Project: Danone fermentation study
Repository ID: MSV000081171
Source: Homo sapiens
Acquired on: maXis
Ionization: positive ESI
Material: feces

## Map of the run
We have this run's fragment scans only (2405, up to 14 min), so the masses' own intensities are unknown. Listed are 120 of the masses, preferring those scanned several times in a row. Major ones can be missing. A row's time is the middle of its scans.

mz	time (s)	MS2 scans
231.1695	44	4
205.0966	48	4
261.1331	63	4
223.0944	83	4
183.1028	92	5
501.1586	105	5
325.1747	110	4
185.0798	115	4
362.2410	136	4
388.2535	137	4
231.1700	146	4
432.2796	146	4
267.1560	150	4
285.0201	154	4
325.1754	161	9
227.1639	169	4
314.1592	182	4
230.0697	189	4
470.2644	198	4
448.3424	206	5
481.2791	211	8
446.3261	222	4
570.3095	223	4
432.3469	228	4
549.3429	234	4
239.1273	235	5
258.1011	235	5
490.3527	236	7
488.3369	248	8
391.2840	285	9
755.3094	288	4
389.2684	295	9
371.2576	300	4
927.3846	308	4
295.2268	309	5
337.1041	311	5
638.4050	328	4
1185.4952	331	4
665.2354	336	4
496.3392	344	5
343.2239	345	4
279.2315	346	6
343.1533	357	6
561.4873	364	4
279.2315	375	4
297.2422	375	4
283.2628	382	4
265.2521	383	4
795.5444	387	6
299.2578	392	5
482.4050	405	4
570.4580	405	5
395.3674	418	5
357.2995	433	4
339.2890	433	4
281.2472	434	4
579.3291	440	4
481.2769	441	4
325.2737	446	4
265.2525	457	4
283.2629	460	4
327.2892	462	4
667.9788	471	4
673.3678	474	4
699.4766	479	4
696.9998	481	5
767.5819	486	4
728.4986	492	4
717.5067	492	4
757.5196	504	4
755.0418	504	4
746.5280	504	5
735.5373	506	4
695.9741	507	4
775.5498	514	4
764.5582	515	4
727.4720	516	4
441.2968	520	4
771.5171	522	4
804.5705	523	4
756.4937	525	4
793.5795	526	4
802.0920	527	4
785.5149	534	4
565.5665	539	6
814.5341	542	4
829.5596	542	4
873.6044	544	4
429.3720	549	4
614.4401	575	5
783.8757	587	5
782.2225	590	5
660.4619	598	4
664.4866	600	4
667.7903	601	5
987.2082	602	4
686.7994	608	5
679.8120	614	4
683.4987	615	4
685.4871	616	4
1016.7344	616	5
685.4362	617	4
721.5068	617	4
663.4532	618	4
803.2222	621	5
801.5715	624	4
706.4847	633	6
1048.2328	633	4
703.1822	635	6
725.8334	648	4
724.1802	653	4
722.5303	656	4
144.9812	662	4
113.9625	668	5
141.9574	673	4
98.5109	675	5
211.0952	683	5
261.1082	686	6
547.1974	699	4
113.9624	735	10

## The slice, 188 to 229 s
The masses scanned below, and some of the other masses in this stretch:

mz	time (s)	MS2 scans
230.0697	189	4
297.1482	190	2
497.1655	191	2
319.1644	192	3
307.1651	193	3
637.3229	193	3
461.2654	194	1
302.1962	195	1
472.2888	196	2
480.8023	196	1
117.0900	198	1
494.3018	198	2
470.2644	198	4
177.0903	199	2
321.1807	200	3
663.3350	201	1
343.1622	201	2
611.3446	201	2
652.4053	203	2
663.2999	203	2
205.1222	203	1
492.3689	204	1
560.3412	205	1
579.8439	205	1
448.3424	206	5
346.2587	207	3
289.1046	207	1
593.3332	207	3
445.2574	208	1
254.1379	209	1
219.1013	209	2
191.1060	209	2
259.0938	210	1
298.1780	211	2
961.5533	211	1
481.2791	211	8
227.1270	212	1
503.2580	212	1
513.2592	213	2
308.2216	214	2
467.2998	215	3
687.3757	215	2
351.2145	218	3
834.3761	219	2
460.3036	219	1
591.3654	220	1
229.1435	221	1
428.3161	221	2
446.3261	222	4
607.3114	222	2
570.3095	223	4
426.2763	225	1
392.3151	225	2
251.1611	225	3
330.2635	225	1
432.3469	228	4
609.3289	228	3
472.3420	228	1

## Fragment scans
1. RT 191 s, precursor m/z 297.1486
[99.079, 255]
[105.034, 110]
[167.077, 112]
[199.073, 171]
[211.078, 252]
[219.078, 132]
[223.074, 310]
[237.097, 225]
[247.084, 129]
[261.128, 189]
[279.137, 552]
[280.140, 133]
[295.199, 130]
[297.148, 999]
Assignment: Tentative composition C19H21O3+.

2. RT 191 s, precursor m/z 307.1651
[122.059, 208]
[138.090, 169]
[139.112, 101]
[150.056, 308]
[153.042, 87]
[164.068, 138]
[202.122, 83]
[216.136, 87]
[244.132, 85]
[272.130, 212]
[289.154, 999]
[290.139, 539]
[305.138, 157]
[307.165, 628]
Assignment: Tentative composition C16H23N2O4+. This scan alone may not settle the call.
Peak assignments:
307.165 C16H23N2O4+ precursor
289.154 C16H21N2O3+ (loss of H2O)
244.132 C15H18NO2+ (loss of CH5NO2)
202.122 C13H16NO+
139.112 C9H15O+
138.090 C8H12NO+
122.059 C7H8NO+

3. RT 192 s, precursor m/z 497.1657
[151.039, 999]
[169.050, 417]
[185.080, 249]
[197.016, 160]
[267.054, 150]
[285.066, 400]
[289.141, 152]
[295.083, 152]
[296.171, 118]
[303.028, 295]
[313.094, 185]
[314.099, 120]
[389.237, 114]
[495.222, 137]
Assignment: Composition C23H29O12+; not identified further. This scan alone may not settle the call.

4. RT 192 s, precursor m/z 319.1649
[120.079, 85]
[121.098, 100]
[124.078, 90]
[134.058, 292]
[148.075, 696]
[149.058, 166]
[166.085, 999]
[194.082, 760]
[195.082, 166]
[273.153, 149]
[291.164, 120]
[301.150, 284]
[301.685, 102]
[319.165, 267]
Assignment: Tentative composition C17H23N2O4+.
Peak assignments:
319.165 C17H23N2O4+ precursor
166.085 C9H12NO2+
148.075 C9H10NO+
134.058 C8H8NO+
120.079 C8H10N+
Structure candidates for C17H22N2O4 [M+H]+, most likely first:
CCc1c(Cc2[nH]c(C(=O)O)c(C)c2CC)[nH]c(C(=O)O)c1C 14%
none of these 86%

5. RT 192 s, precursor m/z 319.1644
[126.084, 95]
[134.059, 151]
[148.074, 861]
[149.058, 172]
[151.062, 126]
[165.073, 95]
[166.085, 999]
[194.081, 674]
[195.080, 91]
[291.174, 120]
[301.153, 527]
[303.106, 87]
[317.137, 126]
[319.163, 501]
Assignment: Likely formula C17H22N2O4 ([M+H]+, ion C17H23N2O4+).
Peak assignments:
319.163 C17H23N2O4+ precursor
301.153 C17H21N2O3+ (loss of H2O)
195.080 C14H11O+
194.081 C10H12NO3+
166.085 C9H12NO2+
151.062 C8H9NO2+•
148.074 C9H10NO+
134.059 C8H8NO+
Structure candidates for C17H22N2O4 [M+H]+, most likely first:
CCc1c(Cc2[nH]c(C(=O)O)c(C)c2CC)[nH]c(C(=O)O)c1C 22%
none of these 78%

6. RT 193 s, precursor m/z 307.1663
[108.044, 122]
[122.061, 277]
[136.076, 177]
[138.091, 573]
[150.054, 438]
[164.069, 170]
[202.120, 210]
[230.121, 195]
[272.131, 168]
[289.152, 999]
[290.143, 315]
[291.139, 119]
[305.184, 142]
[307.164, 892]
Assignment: Composition C16H23N2O4+; not identified further.

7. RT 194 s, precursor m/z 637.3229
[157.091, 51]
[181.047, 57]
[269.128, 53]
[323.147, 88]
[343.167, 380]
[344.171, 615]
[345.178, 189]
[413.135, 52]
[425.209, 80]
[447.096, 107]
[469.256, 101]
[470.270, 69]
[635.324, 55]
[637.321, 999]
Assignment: Tentative composition C34H45N4O8+. This ion alone may not settle the call.
Peak assignments:
637.321 C34H45N4O8+ precursor
470.270 C22H38N4O7+•
425.209 C29H29O3+
345.178 C16H27NO7+•
344.171 C19H24N2O4+•
343.167 C24H23O2+
323.147 C17H23O6+
269.128 C16H17N2O2+

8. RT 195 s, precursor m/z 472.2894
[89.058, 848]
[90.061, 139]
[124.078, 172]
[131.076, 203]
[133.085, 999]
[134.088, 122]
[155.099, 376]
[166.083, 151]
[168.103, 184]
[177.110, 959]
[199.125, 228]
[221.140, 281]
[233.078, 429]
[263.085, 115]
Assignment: Tentative composition C24H42NO8+.

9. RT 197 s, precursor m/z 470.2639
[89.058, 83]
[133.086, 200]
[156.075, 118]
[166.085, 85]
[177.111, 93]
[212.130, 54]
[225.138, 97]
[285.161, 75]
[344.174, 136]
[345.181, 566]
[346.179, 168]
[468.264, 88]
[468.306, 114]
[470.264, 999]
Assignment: Tentative composition C26H36N3O5+. May be an in-source fragment.

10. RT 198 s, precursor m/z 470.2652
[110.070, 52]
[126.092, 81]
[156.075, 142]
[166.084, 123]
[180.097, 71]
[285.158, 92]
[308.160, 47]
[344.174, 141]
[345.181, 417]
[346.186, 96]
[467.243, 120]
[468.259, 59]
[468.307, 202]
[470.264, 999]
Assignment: Tentative composition C26H36N3O5+. May be an in-source fragment.

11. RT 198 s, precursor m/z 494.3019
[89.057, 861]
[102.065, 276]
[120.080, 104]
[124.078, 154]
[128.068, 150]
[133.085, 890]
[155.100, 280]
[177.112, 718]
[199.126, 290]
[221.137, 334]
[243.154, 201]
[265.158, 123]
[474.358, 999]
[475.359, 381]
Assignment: By mass alone: 133.085 C6H13O3+, 120.080 C8H10N+. Possible markers: 133.085 (polyethylene glycol unit). Formula: undetermined. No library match.

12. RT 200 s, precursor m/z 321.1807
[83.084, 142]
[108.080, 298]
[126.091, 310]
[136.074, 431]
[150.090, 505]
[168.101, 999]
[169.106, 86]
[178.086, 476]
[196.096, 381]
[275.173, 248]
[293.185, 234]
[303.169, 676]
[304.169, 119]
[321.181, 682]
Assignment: Composition C17H25N2O4+; not identified further.
Peak assignments:
321.181 C17H25N2O4+ precursor
303.169 C17H23N2O3+ (loss of H2O)
293.185 C16H25N2O3+ (loss of CO)
196.096 C10H14NO3+
178.086 C10H12NO2+
168.101 C9H14NO2+
150.090 C9H12NO+
136.074 C8H10NO+
126.091 C7H12NO+
108.080 C7H10N+

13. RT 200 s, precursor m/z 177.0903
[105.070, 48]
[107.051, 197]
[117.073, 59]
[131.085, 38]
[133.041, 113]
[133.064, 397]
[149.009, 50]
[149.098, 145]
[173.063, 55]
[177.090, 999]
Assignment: Composition C11H13O2+; not identified further. This scan alone may not settle the call.

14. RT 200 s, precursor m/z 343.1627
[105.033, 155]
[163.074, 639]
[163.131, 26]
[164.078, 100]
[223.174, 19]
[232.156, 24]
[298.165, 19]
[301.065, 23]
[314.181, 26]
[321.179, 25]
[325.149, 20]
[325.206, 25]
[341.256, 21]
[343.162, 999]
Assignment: Tentative composition C17H24N2NaO4+. This scan alone may not settle the call.
Peak assignments:
163.074 C10H11O2+
105.033 C7H5O+

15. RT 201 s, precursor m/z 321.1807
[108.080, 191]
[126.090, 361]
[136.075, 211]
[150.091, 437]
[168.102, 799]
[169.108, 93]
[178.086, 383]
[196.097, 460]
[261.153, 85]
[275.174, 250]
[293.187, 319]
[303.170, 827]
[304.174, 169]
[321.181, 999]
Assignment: Likely formula C17H24N2O4 ([M+H]+, ion C17H25N2O4+).
Peak assignments:
321.181 C17H25N2O4+ precursor
303.170 C17H23N2O3+ (loss of H2O)
275.174 C16H23N2O2+ (loss of CH2O2)
196.097 C10H14NO3+
178.086 C10H12NO2+
168.102 C9H14NO2+
150.091 C9H12NO+
136.075 C8H10NO+
126.090 C7H12NO+
108.080 C7H10N+

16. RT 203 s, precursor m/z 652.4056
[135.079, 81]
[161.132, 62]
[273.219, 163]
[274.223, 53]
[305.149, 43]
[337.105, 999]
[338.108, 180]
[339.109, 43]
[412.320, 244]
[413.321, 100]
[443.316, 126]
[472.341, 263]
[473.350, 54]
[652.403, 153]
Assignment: Mass differences fit C6H12O6 to 472.341. By mass alone: 161.132 C12H17+. Formula: undetermined. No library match.

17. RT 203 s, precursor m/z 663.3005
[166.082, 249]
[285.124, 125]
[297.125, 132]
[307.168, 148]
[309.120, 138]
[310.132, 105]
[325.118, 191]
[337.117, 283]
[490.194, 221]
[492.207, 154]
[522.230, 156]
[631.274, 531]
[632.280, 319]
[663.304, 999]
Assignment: Mass differences fit CH4O to 631.274. Formula: undetermined. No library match.

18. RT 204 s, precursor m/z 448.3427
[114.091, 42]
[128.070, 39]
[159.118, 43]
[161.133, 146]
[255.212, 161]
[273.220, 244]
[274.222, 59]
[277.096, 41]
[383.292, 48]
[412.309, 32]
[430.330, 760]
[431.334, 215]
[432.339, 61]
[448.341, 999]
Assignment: Composition C27H46NO4+; not identified further. Likely class: Steroids and steroid derivatives. This scan alone may not settle the call.
Peak assignments:
448.341 C27H46NO4+ precursor
430.330 C27H44NO3+ (loss of H2O)
383.292 C26H39O2+
273.220 C19H29O+
161.133 C12H17+
128.070 C6H10NO2+
114.091 C6H12NO+

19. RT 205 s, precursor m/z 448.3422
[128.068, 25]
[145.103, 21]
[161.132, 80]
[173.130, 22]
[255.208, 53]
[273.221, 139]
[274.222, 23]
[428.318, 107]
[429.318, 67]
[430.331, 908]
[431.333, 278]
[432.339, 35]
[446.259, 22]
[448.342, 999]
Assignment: Composition C27H46NO4+; not identified further. This scan alone may not settle the call.
Peak assignments:
448.342 C27H46NO4+ precursor
430.331 C27H44NO3+ (loss of H2O)
273.221 C19H29O+
161.132 C12H17+

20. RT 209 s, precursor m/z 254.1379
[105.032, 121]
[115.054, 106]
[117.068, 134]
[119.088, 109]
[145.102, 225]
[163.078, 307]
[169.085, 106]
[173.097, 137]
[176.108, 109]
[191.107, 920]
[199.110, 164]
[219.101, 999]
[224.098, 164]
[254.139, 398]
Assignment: Tentative composition C13H20NO4+.

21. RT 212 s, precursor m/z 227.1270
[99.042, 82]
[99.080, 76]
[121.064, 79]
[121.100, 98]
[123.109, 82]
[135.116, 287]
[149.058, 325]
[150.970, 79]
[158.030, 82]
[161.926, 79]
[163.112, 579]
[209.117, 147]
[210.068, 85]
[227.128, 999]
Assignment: Composition C12H19O4+; not identified further.
Peak assignments:
227.128 C12H19O4+ precursor
209.117 C12H17O3+ (loss of H2O)
163.112 C11H15O+ (loss of CH2O2 + H2O)
149.058 C9H9O2+
135.116 C10H15+ (loss of C2H4O4)
121.100 C9H13+
121.064 C8H9O+
99.080 C6H11O+

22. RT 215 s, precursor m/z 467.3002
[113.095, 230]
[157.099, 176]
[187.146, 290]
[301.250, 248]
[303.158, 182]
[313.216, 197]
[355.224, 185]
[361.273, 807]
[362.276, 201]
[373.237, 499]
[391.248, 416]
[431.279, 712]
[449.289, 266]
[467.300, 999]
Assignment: Composition C26H43O7+; not identified further.
Peak assignments:
467.300 C26H43O7+ precursor
449.289 C26H41O6+ (loss of H2O)
431.279 C26H39O5+ (loss of 2 H2O)
373.237 C23H33O4+
361.273 C23H37O3+
355.224 C23H31O3+
301.250 C21H33O+
113.095 C7H13O+

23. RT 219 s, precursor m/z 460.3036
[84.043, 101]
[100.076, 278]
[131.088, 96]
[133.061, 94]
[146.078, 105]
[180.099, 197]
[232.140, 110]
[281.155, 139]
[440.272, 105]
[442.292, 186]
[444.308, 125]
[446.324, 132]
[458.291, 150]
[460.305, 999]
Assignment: Mass differences fit H2O to 442.292. Formula: undetermined. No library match.

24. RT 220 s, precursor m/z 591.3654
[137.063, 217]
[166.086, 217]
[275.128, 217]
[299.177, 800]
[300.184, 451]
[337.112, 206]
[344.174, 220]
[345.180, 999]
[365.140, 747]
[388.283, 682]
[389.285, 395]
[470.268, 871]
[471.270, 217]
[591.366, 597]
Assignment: By mass alone: 166.086 C9H12NO2+. Formula: undetermined. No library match.

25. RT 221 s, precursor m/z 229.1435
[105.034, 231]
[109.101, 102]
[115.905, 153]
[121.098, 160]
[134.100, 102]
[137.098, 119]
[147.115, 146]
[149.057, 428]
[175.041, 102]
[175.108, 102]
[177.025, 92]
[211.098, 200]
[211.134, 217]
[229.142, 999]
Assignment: Tentative composition C12H21O4+. This scan alone may not settle the call.

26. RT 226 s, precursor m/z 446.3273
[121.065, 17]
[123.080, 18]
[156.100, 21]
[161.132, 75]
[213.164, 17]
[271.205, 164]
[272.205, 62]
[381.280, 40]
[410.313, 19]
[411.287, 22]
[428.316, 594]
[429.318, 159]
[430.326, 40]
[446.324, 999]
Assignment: Composition C27H44NO4+; not identified further. Likely class: Steroids and steroid derivatives.
Peak assignments:
446.324 C27H44NO4+ precursor
428.316 C27H42NO3+ (loss of H2O)
271.205 C19H27O+
161.132 C12H17+

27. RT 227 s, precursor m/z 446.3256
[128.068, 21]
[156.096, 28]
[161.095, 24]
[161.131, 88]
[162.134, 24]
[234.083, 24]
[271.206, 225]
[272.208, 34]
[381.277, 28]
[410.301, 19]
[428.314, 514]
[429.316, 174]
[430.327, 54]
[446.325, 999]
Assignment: Tentative composition C27H44NO4+. This scan alone may not settle the call.
Peak assignments:
446.325 C27H44NO4+ precursor
428.314 C27H42NO3+ (loss of H2O)
381.277 C26H37O2+
161.131 C12H17+
161.095 C11H13O+

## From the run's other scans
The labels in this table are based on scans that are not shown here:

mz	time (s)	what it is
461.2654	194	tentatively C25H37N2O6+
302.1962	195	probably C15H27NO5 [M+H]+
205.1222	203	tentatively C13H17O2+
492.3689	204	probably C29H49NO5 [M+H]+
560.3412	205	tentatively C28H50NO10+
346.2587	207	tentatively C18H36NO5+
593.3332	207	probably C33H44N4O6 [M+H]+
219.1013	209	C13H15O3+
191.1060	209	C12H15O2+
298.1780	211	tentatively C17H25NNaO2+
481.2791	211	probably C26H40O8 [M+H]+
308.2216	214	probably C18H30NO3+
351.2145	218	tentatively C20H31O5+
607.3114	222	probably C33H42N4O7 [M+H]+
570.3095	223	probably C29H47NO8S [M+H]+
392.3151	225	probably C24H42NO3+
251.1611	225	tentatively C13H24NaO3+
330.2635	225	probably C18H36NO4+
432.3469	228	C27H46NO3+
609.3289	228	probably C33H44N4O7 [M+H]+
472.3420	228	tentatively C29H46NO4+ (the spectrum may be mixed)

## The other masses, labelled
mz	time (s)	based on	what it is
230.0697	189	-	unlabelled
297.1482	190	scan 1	tentatively C19H21O3+
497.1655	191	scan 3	probably C23H29O12+
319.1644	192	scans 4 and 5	probably C17H22N2O4 [M+H]+
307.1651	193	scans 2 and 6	tentatively C16H23N2O4+
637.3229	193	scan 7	tentatively C34H45N4O8+
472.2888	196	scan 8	tentatively C24H42NO8+
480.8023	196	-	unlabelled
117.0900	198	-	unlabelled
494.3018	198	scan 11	unlabelled
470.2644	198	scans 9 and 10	tentatively C26H36N3O5+
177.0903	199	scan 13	probably C11H13O2+
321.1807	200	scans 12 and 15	probably C17H24N2O4 [M+H]+
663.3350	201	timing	probably [2M+Na]+ of the molecule that gives 321.1807 (C17H24N2O4)
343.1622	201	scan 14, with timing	probably [M+Na]+ of the molecule that gives 321.1807 (C17H24N2O4)
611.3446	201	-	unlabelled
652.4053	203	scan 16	unlabelled
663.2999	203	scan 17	unlabelled
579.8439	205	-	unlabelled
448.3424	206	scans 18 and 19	probably C27H46NO4+
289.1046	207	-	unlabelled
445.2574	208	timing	probably [M+H-2H2O]+ of the molecule that gives 481.2791 (C26H40O8)
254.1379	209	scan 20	tentatively C13H20NO4+
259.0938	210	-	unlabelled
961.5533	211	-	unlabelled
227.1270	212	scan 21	C12H19O4+
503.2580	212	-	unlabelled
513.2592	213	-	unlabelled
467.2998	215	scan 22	C26H43O7+
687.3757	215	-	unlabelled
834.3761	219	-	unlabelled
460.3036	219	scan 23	unlabelled
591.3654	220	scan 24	unlabelled
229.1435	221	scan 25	tentatively C12H21O4+
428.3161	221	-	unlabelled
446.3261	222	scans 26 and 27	C27H44NO4+
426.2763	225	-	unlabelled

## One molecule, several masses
- At 200 s, 3 masses probably come from one molecule, C17H24N2O4: 321.1807 [M+H]+, 343.1622 [M+Na]+ and 663.3350 [2M+Na]+.
- At 211 s, 2 masses probably come from one molecule, C26H40O8: 481.2791 [M+H]+ and 445.2574 [M+H-2H2O]+.